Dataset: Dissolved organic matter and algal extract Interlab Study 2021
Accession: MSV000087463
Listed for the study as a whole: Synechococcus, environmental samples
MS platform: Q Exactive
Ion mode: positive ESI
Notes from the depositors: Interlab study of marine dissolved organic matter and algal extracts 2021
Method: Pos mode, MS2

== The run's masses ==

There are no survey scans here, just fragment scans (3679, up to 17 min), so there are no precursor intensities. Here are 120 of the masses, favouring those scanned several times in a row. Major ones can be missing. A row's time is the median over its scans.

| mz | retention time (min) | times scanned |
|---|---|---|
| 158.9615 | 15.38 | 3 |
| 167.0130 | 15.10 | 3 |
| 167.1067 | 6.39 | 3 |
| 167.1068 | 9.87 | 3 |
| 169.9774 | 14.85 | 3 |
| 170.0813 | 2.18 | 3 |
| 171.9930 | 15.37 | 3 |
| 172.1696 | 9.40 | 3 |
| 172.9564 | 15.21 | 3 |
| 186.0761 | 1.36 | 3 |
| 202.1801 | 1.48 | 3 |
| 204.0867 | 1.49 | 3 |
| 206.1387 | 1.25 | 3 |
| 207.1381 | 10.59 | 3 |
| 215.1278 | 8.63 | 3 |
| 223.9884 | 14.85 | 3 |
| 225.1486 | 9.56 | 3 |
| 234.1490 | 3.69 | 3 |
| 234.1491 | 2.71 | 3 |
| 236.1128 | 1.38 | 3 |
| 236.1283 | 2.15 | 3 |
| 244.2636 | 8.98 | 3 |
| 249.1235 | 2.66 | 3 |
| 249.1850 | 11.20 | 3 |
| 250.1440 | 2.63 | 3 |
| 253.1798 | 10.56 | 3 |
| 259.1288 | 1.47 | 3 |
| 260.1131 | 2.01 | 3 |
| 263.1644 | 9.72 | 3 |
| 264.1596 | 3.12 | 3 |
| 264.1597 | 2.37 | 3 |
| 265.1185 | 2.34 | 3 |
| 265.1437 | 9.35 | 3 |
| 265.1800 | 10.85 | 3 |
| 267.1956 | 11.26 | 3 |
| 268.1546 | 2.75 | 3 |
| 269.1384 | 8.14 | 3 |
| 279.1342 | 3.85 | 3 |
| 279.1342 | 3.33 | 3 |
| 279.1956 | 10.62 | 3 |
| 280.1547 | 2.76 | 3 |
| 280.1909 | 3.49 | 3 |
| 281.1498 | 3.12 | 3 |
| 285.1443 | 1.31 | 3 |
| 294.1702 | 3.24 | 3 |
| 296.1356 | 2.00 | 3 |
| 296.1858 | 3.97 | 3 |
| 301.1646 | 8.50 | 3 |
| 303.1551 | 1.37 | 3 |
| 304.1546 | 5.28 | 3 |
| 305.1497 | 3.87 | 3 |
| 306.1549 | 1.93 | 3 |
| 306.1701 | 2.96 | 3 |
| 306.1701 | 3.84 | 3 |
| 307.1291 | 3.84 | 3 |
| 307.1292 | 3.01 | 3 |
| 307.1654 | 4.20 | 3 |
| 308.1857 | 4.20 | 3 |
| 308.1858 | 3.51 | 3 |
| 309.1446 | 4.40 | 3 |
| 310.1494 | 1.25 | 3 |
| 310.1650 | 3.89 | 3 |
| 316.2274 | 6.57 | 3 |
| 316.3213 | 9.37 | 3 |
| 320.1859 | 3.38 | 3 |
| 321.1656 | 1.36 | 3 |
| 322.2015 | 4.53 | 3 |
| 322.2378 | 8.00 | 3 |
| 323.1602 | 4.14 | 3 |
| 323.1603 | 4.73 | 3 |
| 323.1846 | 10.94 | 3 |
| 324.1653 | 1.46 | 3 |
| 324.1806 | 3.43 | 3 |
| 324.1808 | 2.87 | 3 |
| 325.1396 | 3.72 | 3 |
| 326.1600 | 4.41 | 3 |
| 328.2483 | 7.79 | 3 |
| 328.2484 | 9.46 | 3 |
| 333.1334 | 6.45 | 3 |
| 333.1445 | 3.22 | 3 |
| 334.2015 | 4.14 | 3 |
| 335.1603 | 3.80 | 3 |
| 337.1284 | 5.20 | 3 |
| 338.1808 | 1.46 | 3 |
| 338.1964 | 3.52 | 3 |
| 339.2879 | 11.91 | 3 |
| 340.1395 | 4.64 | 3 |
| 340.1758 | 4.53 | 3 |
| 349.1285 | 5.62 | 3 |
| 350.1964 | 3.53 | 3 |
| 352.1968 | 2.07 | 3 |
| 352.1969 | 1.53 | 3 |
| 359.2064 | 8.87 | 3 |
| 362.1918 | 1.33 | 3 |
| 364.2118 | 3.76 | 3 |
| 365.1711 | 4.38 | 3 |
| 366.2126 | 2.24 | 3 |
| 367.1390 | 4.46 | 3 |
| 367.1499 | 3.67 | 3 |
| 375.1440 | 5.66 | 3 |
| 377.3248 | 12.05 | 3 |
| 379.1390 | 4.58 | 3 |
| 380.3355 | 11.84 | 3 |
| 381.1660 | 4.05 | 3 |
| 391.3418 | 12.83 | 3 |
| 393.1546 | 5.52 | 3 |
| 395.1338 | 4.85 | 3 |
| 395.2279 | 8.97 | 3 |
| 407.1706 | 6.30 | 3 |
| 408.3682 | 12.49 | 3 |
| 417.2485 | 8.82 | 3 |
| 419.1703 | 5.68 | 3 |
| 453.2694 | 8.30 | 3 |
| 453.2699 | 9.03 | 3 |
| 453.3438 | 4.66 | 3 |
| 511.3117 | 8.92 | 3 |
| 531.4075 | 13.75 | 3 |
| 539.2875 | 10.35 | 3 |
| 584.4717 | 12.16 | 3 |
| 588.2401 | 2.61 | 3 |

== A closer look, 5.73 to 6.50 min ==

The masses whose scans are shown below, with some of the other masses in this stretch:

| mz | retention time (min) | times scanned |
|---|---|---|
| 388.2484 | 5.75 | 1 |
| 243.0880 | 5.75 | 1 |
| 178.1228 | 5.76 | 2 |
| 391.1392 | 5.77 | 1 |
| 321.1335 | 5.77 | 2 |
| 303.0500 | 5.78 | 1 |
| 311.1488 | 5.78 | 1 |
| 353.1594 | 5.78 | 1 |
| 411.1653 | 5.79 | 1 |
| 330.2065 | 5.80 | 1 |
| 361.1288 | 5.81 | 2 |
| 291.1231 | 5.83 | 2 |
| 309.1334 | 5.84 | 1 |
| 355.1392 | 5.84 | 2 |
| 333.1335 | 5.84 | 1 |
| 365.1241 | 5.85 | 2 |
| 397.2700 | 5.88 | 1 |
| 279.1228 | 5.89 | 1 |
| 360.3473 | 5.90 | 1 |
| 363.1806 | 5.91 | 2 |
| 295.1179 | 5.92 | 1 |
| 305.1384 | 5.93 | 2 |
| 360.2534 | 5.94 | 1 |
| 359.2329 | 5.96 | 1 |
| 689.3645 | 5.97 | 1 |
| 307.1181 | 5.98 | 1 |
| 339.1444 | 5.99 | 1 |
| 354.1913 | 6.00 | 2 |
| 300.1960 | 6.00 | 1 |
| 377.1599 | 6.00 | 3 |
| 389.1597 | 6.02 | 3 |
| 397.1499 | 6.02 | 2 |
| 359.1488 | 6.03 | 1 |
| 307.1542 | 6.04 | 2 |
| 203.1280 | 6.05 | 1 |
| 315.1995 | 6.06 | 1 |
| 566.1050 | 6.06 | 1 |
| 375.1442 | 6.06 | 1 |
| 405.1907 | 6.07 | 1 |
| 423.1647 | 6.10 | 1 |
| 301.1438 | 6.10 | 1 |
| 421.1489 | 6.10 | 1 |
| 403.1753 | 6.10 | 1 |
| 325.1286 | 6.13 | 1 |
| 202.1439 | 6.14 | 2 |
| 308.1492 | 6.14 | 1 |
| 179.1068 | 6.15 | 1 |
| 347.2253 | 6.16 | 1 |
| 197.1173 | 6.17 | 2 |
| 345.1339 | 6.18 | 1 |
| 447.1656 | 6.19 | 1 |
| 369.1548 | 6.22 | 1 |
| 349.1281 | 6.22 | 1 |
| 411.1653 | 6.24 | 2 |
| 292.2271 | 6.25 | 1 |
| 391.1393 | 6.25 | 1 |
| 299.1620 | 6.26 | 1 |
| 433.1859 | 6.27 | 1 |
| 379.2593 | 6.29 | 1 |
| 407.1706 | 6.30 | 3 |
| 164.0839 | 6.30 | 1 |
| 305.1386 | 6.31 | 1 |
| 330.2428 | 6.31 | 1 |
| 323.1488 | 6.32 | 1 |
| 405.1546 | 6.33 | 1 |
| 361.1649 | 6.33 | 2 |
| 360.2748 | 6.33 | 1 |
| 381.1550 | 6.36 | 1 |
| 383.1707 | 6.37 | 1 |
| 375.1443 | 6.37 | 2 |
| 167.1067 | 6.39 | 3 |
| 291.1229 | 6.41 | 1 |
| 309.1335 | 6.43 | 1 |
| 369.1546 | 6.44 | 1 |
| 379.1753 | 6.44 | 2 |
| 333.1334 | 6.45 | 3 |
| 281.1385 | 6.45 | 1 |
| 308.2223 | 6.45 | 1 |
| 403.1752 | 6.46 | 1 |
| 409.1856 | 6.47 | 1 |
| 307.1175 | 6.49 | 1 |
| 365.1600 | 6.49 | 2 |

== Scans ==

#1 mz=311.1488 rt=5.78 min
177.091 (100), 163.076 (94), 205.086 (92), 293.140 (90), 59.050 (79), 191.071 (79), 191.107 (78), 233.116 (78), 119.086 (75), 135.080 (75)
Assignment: Ion C16H23O6+, likely [M+H]+ of C16H22O6; structure open.
Annotated peaks:
  293.140 = C16H21O5+ (loss of H2O)
  191.107 = C12H15O2+
  191.071 = C11H11O3+
  177.091 = C11H13O2+
  163.076 = C10H11O2+
  135.080 = C9H11O+
  119.086 = C9H11+
  59.050 = C3H7O+

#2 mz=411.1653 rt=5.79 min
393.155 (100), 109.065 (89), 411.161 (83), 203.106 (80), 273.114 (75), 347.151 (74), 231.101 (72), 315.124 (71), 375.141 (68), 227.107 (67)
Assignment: Ion C20H27O9+, likely [M+H]+ of C20H26O9; structure open.
Annotated peaks:
  393.155 = C20H25O8+ (loss of H2O)
  347.151 = C19H23O6+ (loss of CH2O2 + H2O)
  315.124 = C18H19O5+
  273.114 = C16H17O4+
  227.107 = C15H15O2+
  203.106 = C13H15O2+
  109.065 = C7H9O+

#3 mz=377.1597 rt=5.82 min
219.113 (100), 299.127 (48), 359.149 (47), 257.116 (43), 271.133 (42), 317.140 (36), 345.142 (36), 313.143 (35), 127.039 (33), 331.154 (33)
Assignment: Precursor loses H2O to 359.149, CH2O2 to 331.154, C2H4O2 to 317.140. Small ions: 127.039 C6H7O3+. Formula: undetermined. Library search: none.

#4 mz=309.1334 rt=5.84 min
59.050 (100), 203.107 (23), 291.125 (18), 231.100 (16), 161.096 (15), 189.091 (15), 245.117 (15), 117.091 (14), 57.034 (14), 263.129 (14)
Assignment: Ion C16H21O6+, likely [M+H]+ of C16H20O6; structure open.
Annotated peaks:
  291.125 = C16H19O5+ (loss of H2O)
  263.129 = C15H19O4+ (loss of CH2O2)
  203.107 = C13H15O2+
  161.096 = C11H13O+
  117.091 = C6H13O2+
  59.050 = C3H7O+
  57.034 = C3H5O+

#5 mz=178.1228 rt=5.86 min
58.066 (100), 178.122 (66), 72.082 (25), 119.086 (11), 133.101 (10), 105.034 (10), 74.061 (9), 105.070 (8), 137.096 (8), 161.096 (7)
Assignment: Ion C11H16NO+, likely [M+H]+ of C11H15NO; structure open.
Annotated peaks:
  178.122 = C11H16NO+ (precursor)
  161.096 = C11H13O+ (loss of NH3)
  137.096 = C9H13O+ (loss of C2H3N)
  119.086 = C9H11+ (loss of C2H5NO)
  105.070 = C8H9+ (loss of C3H7NO)
  105.034 = C7H5O+ (loss of C4H11N)
  74.061 = C3H8NO+
  72.082 = C4H10N+
  58.066 = C3H8N+

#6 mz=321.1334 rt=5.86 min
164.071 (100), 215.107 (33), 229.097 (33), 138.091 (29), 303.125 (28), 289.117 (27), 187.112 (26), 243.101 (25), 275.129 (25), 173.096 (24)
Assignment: Precursor loses CH2O2 to 275.129. Formula: undetermined. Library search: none.

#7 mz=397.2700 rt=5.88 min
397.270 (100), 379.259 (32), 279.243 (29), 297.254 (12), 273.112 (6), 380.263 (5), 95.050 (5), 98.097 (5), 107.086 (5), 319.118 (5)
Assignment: Ion formula probably C21H37N2O5+. This scan alone may not settle the call.
Annotated peaks:
  397.270 = C21H37N2O5+ (precursor)
  379.259 = C21H35N2O4+ (loss of H2O)
  297.254 = C17H33N2O2+
  279.243 = C17H31N2O+
  107.086 = C8H11+
  98.097 = C6H12N+
  95.050 = C6H7O+

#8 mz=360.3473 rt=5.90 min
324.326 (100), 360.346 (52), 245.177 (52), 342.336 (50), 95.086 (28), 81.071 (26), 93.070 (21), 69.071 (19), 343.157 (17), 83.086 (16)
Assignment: Ion C21H46NO3+, likely [M+H]+ of C21H45NO3; structure open.

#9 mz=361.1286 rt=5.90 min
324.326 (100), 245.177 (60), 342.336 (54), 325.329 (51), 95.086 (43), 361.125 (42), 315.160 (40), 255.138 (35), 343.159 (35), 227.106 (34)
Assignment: Ion formula C19H21O7+; adduct and structure open. This scan alone may not settle the call.
Annotated peaks:
  255.138 = C17H19O2+
  95.086 = C7H11+

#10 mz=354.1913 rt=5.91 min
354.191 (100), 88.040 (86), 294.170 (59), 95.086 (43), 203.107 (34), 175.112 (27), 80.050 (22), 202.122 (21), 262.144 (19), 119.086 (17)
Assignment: Ion C18H28NO6+, likely [M+H]+ of C18H27NO6; structure open.
Annotated peaks:
  354.191 = C18H28NO6+ (precursor)
  294.170 = C16H24NO4+ (loss of C2H4O2)
  262.144 = C15H20NO3+ (loss of C3H8O3)
  203.107 = C13H15O2+
  175.112 = C12H15O+
  119.086 = C9H11+
  95.086 = C7H11+
  88.040 = C3H6NO2+
  80.050 = C5H6N+

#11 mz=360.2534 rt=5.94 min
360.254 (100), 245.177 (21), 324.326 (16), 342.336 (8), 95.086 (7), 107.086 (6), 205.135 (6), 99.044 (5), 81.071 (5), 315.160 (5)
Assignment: Ion formula probably C22H34NO3+.
Annotated peaks:
  360.254 = C22H34NO3+ (precursor)
  245.177 = C16H23NO+•
  107.086 = C8H11+
  99.044 = C5H7O2+
  95.086 = C7H11+
  81.071 = C6H9+

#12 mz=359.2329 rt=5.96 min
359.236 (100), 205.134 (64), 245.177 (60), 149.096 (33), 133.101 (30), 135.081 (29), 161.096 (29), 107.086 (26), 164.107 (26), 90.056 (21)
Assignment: Ion formula probably C21H31N2O3+.
Annotated peaks:
  359.236 = C21H31N2O3+ (precursor)
  245.177 = C16H23NO+•
  205.134 = C12H17N2O+
  164.107 = C10H14NO+
  161.096 = C11H13O+
  149.096 = C10H13O+
  135.081 = C9H11O+
  107.086 = C8H11+
  90.056 = C3H8NO2+

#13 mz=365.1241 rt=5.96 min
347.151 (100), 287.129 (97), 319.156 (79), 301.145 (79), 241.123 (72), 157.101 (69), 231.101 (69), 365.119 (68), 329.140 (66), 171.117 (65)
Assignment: Reads as calcium adduct ion (CaC13H24N3O5Na+).

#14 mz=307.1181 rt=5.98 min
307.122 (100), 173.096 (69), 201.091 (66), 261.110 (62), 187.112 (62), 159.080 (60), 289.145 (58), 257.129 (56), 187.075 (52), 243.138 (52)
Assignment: Ion C16H19O6+, likely [M+H]+ of C16H18O6; structure open.
Annotated peaks:
  307.122 = C16H19O6+ (precursor)
  187.112 = C13H15O+
  187.075 = C12H11O2+
  173.096 = C12H13O+
  159.080 = C11H11O+

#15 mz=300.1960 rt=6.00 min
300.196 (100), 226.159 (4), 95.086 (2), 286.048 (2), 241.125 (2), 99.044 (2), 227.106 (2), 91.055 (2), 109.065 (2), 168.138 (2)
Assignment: Ion C19H26NO2+, likely [M+H]+ of C19H25NO2; structure open.
Annotated peaks:
  300.196 = C19H26NO2+ (precursor)
  226.159 = C16H20N+ (loss of C3H6O2)
  168.138 = C10H18NO+
  109.065 = C7H9O+
  99.044 = C5H7O2+
  95.086 = C7H11+
  91.055 = C7H7+

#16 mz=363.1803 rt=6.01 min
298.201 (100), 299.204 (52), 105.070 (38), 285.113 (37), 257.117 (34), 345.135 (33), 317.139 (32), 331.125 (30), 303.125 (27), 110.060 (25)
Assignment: Ion C20H27O6+, likely [M+H]+ of C20H26O6; structure open.
Annotated peaks:
  317.139 = C18H21O5+ (loss of C2H6O)
  285.113 = C17H17O4+
  257.117 = C16H17O3+
  105.070 = C8H9+

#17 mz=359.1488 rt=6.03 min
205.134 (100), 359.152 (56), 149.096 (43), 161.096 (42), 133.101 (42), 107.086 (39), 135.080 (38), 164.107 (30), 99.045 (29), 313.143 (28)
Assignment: Ion C20H23O6+, likely [M+H]+ of C20H22O6; structure open.
Annotated peaks:
  359.152 = C20H23O6+ (precursor)
  313.143 = C19H21O4+ (loss of CH2O2)
  161.096 = C11H13O+
  149.096 = C10H13O+
  135.080 = C9H11O+
  107.086 = C8H11+
  99.045 = C5H7O2+
Possible structures for C20H22O6 [M+H]+ (probability):
  Triptonide, CC(C)C12OC1C1OC13C1(C)CCC4=C(COC4=O)C1CC1OC13C2=O (12%)
  none of these (88%)

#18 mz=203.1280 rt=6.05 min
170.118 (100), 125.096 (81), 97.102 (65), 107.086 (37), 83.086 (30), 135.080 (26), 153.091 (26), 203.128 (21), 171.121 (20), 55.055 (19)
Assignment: Ion formula C10H19O4+; adduct and structure open.
Annotated peaks:
  203.128 = C10H19O4+ (precursor)
  153.091 = C9H13O2+
  135.080 = C9H11O+
  125.096 = C8H13O+ (loss of C2H6O3)
  107.086 = C8H11+
  97.102 = C7H13+
  83.086 = C6H11+
  55.055 = C4H7+

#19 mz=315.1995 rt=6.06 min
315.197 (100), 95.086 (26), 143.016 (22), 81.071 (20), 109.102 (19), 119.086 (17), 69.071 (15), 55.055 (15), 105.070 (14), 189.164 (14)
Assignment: Small ions: 109.102 C8H13+, 105.070 C8H9+, 95.086 C7H11+, 81.071 C6H9+, 69.071 C5H9+. Formula: undetermined. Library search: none.

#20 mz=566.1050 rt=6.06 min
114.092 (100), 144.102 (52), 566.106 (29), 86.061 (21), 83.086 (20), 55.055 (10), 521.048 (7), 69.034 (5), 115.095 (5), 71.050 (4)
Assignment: Small ions: 114.092 C6H12NO+, 86.061 C4H8NO+, 83.086 C6H11+, 69.034 C4H5O+. Formula: undetermined. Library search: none.

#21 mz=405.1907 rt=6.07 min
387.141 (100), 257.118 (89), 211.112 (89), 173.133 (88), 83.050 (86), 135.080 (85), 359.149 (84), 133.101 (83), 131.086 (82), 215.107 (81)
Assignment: Ion C22H29O7+, likely [M+H]+ of C22H28O7; structure open.
Annotated peaks:
  359.149 = C20H23O6+ (loss of C2H6O)
  257.118 = C16H17O3+
  215.107 = C14H15O2+
  211.112 = C15H15O+
  173.133 = C13H17+
  135.080 = C9H11O+
  131.086 = C10H11+
  83.050 = C5H7O+
Possible structures for C22H28O7 [M+H]+ (probability):
  C=C(C)C1CCC2=CC(CC3(C)CC(=O)C(O3)C(C(=O)OCC)C(=O)C1)OC2=O (8%)
  CCOC1C2(C(C)(C)O)OC2C2OC23C2(C)CCC4=C(COC4=O)C2CC2OC213 (6%)
  none of these (86%)

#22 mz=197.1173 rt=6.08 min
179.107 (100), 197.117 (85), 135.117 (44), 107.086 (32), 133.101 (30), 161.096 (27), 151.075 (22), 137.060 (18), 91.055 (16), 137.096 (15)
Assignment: Likely Loliolide, CC1(C)CC(O)CC2(C)OC(=O)C=C12 (C11H16O3, [M+H]+). Likely class: Benzofurans.
Annotated peaks:
  197.117 = C11H17O3+ (precursor)
  179.107 = C11H15O2+ (loss of H2O)
  161.096 = C11H13O+ (loss of 2 H2O)
  151.075 = C9H11O2+ (loss of C2H6O)
  137.096 = C9H13O+ (loss of C2H4O2)
  137.060 = C8H9O2+ (loss of C3H8O)
  135.117 = C10H15+ (loss of CH2O3)
  107.086 = C8H11+ (loss of C3H6O3)
  91.055 = C7H7+
Possible structures for C11H16O3 [M+H]+ (probability):
  Loliolide, CC1(C)CC(O)CC2(C)OC(=O)C=C12 (83%)
  none of these (17%)

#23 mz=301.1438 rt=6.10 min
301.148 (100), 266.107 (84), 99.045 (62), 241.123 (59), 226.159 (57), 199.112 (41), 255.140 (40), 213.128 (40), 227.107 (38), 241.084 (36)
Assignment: Ion formula probably C18H21O4+.
Annotated peaks:
  301.148 = C18H21O4+ (precursor)
  241.123 = C16H17O2+ (loss of C2H4O2)
  227.107 = C15H15O2+ (loss of C3H6O2)
  213.128 = C15H17O+ (loss of C3H4O3)
  199.112 = C14H15O+
  99.045 = C5H7O2+

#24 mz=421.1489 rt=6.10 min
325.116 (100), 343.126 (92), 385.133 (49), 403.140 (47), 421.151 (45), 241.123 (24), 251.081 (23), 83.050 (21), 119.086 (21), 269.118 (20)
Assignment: Ion C21H25O9+, likely [M+H]+ of C21H24O9; structure open. This scan alone may not settle the call.
Annotated peaks:
  421.151 = C21H25O9+ (precursor)
  403.140 = C21H23O8+ (loss of H2O)
  269.118 = C17H17O3+
  241.123 = C16H17O2+
  119.086 = C9H11+
  83.050 = C5H7O+

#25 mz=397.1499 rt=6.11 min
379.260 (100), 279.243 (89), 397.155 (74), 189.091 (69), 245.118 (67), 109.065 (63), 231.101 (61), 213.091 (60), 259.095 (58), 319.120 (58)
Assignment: Ion C19H25O9+, likely [M+H]+ of C19H24O9; structure open.
Annotated peaks:
  397.155 = C19H25O9+ (precursor)
  245.118 = C15H17O3+
  213.091 = C14H13O2+
  189.091 = C12H13O2+
  109.065 = C7H9O+

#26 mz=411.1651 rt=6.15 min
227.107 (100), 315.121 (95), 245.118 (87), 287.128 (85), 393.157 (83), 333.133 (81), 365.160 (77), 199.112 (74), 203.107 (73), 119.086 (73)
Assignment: Ion C20H27O9+, likely [M+H]+ of C20H26O9; structure open.
Annotated peaks:
  393.157 = C20H25O8+ (loss of H2O)
  365.160 = C19H25O7+ (loss of CH2O2)
  333.133 = C18H21O6+ (loss of C2H6O3)
  287.128 = C17H19O4+
  245.118 = C15H17O3+
  227.107 = C15H15O2+
  203.107 = C13H15O2+
  199.112 = C14H15O+
  119.086 = C9H11+

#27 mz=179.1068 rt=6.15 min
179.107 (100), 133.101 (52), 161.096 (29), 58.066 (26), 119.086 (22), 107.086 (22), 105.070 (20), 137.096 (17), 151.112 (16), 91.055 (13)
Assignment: Precursor loses H2O to 161.096, CO to 151.112, C2H2O to 137.096, C2H4O2 to 119.086. Small ions: 119.086 C9H11+, 107.086 C8H11+, 105.070 C8H9+, 91.055 C7H7+. Formula: undetermined. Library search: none.

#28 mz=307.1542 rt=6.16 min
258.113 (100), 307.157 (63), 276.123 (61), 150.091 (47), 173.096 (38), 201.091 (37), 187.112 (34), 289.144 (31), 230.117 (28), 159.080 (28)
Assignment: Ion C17H23O5+, likely [M+H]+ of C17H22O5; structure open.
Annotated peaks:
  307.157 = C17H23O5+ (precursor)
  289.144 = C17H21O4+ (loss of H2O)
  201.091 = C13H13O2+
  187.112 = C13H15O+
  173.096 = C12H13O+
  159.080 = C11H11O+

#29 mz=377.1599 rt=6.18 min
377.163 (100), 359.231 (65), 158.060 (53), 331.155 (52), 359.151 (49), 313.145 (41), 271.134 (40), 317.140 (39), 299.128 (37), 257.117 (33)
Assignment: Ion C20H25O7+, likely [M+H]+ of C20H24O7; structure open.
Annotated peaks:
  377.163 = C20H25O7+ (precursor)
  359.151 = C20H23O6+ (loss of H2O)
  331.155 = C19H23O5+ (loss of CH2O2)
  317.140 = C18H21O5+ (loss of C2H4O2)
  313.145 = C19H21O4+ (loss of CH2O2 + H2O)
  299.128 = C18H19O4+ (loss of C2H6O3)
  271.134 = C17H19O3+
  257.117 = C16H17O3+

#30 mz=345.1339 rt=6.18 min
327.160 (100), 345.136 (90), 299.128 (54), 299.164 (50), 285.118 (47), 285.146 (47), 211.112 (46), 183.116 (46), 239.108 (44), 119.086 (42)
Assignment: Ion formula probably C19H21O6+.
Annotated peaks:
  345.136 = C19H21O6+ (precursor)
  299.128 = C18H19O4+ (loss of CH2O2)
  239.108 = C16H15O2+
  211.112 = C15H15O+
  119.086 = C9H11+

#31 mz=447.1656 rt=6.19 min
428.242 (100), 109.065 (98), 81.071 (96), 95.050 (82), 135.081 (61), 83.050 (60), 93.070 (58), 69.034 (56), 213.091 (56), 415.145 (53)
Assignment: Ion C23H27O9+, likely [M+H]+ of C23H26O9; structure open.
Annotated peaks:
  213.091 = C14H13O2+
  135.081 = C9H11O+
  109.065 = C7H9O+
  95.050 = C6H7O+
  93.070 = C7H9+
  83.050 = C5H7O+
  81.071 = C6H9+
  69.034 = C4H5O+

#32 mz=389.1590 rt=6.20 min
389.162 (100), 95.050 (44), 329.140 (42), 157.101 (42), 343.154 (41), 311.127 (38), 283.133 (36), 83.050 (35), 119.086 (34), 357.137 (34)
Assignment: Ion formula probably C21H25O7+.
Annotated peaks:
  389.162 = C21H25O7+ (precursor)
  343.154 = C20H23O5+ (loss of CH2O2)
  329.140 = C19H21O5+ (loss of C2H4O2)
  283.133 = C18H19O3+
  157.101 = C12H13+
  119.086 = C9H11+
  95.050 = C6H7O+
  83.050 = C5H7O+

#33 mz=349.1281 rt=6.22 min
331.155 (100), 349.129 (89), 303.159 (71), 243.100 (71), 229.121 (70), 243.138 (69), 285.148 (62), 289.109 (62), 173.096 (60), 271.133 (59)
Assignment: Ion formula probably C18H21O7+.
Annotated peaks:
  349.129 = C18H21O7+ (precursor)
  289.109 = C16H17O5+ (loss of C2H4O2)
  271.133 = C17H19O3+ (loss of CH2O4)
  243.138 = C16H19O2+
  173.096 = C12H13O+

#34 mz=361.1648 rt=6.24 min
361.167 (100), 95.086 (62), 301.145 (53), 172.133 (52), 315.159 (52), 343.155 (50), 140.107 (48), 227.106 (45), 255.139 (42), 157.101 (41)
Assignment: Ion C20H25O6+, likely [M+H]+ of C20H24O6; structure open.
Annotated peaks:
  361.167 = C20H25O6+ (precursor)
  343.155 = C20H23O5+ (loss of H2O)
  315.159 = C19H23O4+ (loss of CH2O2)
  301.145 = C18H21O4+ (loss of C2H4O2)
  255.139 = C17H19O2+
  227.106 = C15H15O2+
  157.101 = C12H13+
  95.086 = C7H11+

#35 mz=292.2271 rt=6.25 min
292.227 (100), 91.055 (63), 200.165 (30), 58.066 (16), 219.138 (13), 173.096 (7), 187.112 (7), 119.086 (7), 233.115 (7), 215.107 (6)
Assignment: Ion C18H30NO2+, likely [M]+ of C18H30NO2; structure open.
Annotated peaks:
  292.227 = C18H30NO2+ (precursor)
  200.165 = C11H22NO2+ (loss of C7H8)
  119.086 = C9H11+
  91.055 = C7H7+
  58.066 = C3H8N+
Possible structures for C18H30NO2 [M]+ (probability):
  C[N+](C)(CCCCCCCCC(=O)O)Cc1ccccc1 (in silico) (17%)
  none of these (83%)

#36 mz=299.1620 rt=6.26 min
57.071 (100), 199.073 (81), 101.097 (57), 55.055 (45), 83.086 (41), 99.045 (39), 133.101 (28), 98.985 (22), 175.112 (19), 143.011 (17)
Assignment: Small ions: 101.097 C6H13O+, 99.045 C5H7O2+, 83.086 C6H11+. Formula: undetermined. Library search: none.

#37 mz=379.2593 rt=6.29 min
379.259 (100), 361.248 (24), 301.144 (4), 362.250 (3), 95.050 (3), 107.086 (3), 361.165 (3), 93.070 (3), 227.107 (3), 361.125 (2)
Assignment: Ion formula probably C21H35N2O4+. This scan alone may not settle the call.
Annotated peaks:
  379.259 = C21H35N2O4+ (precursor)
  361.248 = C21H33N2O3+ (loss of H2O)
  107.086 = C8H11+
  95.050 = C6H7O+
  93.070 = C7H9+

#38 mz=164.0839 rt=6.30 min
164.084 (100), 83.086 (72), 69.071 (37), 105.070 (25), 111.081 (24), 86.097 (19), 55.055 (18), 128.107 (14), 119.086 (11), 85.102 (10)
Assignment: Precursor loses HCl to 128.107. Small ions: 119.086 C9H11+, 111.081 C7H11O+, 105.070 C8H9+, 86.097 C5H12N+, 85.102 C6H13+, 83.086 C6H11+, 69.071 C5H9+. Formula: undetermined. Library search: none.

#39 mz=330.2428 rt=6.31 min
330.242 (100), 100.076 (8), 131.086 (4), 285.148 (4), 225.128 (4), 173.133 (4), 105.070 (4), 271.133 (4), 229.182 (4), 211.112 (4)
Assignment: Ion formula probably C21H32NO2+.
Annotated peaks:
  330.242 = C21H32NO2+ (precursor)
  173.133 = C13H17+
  131.086 = C10H11+
  105.070 = C8H9+
  100.076 = C5H10NO+

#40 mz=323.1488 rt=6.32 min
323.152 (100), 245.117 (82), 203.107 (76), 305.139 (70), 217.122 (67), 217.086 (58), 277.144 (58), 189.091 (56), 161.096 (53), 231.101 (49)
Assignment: Ion C17H23O6+, likely [M+H]+ of C17H22O6; structure open.
Annotated peaks:
  323.152 = C17H23O6+ (precursor)
  305.139 = C17H21O5+ (loss of H2O)
  277.144 = C16H21O4+ (loss of CH2O2)
  245.117 = C15H17O3+ (loss of C2H6O3)
  217.086 = C13H13O3+
  203.107 = C13H15O2+
  189.091 = C12H13O2+
  161.096 = C11H13O+

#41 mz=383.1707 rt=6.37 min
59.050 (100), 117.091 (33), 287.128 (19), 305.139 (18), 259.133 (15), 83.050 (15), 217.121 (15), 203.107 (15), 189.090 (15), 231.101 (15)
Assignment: Ion C19H27O8+, likely [M+H]+ of C19H26O8; structure open.
Annotated peaks:
  305.139 = C17H21O5+ (loss of C2H6O3)
  287.128 = C17H19O4+
  259.133 = C16H19O3+
  203.107 = C13H15O2+
  117.091 = C6H13O2+
  83.050 = C5H7O+
  59.050 = C3H7O+

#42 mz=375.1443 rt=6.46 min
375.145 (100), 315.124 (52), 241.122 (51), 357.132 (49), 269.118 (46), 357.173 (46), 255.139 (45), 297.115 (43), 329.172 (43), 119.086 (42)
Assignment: Ion C20H23O7+, likely [M+H]+ of C20H22O7; structure open.
Annotated peaks:
  375.145 = C20H23O7+ (precursor)
  315.124 = C18H19O5+ (loss of C2H4O2)
  269.118 = C17H17O3+
  255.139 = C17H19O2+
  241.122 = C16H17O2+
  119.086 = C9H11+

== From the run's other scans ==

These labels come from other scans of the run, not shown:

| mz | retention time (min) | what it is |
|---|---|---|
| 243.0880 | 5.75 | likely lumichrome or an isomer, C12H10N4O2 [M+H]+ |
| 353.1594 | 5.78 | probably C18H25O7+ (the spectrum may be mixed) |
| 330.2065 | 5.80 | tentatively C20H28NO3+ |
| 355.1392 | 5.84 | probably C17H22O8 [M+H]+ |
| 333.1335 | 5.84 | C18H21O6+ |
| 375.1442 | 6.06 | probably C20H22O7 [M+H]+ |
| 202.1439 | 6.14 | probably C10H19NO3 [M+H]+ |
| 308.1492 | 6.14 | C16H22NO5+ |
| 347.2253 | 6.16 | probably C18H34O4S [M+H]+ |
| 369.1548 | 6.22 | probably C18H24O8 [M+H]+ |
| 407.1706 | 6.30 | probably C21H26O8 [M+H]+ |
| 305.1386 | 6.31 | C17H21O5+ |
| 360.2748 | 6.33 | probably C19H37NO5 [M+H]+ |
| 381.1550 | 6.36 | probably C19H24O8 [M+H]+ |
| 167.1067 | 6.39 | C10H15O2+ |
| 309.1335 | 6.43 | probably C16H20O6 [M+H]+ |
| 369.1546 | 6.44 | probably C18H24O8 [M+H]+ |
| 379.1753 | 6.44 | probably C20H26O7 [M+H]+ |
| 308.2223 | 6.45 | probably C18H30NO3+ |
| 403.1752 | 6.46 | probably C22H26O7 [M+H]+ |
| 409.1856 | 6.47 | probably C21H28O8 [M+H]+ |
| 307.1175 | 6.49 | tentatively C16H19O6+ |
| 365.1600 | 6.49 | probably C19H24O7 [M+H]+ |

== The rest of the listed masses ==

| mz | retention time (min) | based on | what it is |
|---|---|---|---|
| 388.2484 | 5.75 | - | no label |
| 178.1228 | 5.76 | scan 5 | probably C11H15NO [M+H]+ |
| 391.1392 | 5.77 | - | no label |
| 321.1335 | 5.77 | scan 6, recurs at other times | no label (perhaps background, or a peak's tail) |
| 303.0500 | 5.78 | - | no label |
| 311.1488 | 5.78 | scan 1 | probably C16H22O6 [M+H]+ |
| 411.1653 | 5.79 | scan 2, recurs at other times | probably C20H26O9 [M+H]+ (perhaps background, or a peak's tail) |
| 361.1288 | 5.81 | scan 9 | probably C19H21O7+ |
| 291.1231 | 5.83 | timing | probably [M+H-H2O]+ of the molecule that gives 309.1334 (C16H20O6) |
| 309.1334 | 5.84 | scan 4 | probably C16H20O6 [M+H]+ |
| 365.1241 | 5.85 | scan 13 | probably a calcium adduct ion |
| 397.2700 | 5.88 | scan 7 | tentatively C21H37N2O5+ |
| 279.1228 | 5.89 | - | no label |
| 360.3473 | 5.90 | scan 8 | probably C21H45NO3 [M+H]+ |
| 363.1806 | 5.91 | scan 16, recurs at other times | probably C20H26O6 [M+H]+ (perhaps background, or a peak's tail) |
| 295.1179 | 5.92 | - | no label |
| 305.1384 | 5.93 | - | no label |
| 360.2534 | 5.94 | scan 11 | tentatively C22H34NO3+ |
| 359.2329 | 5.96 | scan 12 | tentatively C21H31N2O3+ |
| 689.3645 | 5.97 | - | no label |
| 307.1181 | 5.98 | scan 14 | probably C16H18O6 [M+H]+ |
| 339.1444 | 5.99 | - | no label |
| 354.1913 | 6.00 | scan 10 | probably C18H27NO6 [M+H]+ |
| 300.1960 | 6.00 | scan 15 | probably C19H25NO2 [M+H]+ |
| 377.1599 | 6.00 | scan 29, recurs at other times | probably C20H24O7 [M+H]+ (perhaps background, or a peak's tail) |
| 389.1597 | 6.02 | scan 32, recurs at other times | tentatively C21H25O7+ (perhaps background, or a peak's tail) |
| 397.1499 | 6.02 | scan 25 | probably C19H24O9 [M+H]+ |
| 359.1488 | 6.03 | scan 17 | probably C20H22O6 [M+H]+ |
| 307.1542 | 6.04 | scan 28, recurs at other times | probably C17H22O5 [M+H]+ (perhaps background, or a peak's tail) |
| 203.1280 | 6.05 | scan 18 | C10H19O4+ |
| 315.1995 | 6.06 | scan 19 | no label |
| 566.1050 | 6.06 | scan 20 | no label |
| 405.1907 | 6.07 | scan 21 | probably C22H28O7 [M+H]+ |
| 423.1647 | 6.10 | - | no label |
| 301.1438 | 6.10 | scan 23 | tentatively C18H21O4+ |
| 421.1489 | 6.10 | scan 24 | probably C21H24O9 [M+H]+ |
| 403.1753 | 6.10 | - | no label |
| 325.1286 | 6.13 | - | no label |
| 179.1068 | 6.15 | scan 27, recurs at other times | no label (perhaps background, or a peak's tail) |
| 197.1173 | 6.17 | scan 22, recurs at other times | likely Loliolide, C11H16O3 [M+H]+ (perhaps background, or a peak's tail) |
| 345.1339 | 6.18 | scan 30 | tentatively C19H21O6+ |
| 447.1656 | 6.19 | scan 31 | probably C23H26O9 [M+H]+ |
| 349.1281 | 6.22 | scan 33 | tentatively C18H21O7+ |
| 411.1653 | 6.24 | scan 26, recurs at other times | probably C20H26O9 [M+H]+ (perhaps background, or a peak's tail) |
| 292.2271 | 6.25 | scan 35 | probably C18H30NO2 [M]+ |
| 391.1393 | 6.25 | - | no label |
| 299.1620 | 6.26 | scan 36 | no label |
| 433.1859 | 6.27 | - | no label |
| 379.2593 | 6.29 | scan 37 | tentatively C21H35N2O4+ |
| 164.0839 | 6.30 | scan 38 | no label |
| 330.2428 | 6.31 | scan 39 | tentatively C21H32NO2+ |
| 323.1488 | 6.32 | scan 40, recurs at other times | probably C17H22O6 [M+H]+ (perhaps background, or a peak's tail) |
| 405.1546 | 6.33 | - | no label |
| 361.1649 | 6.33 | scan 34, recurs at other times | probably C20H24O6 [M+H]+ (perhaps background, or a peak's tail) |
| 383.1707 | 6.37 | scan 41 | probably C19H26O8 [M+H]+ |
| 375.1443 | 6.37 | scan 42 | probably C20H22O7 [M+H]+ |
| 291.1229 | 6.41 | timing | probably [M+H-H2O]+ of the molecule that gives 309.1335 (C16H20O6) |
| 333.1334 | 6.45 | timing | probably [M+H-2H2O]+ of the molecule that gives 369.1546 (C18H24O8) |
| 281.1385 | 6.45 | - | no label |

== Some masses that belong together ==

- At 5.84 min, 2 masses probably come from one molecule, C16H20O6: 309.1334 [M+H]+ and 291.1231 [M+H-H2O]+.
- At 6.43 min, 2 masses probably come from one molecule, C16H20O6: 309.1335 [M+H]+ and 291.1229 [M+H-H2O]+.
- At 6.44 min, 2 masses probably come from one molecule, C18H24O8: 369.1546 [M+H]+ and 333.1334 [M+H-2H2O]+.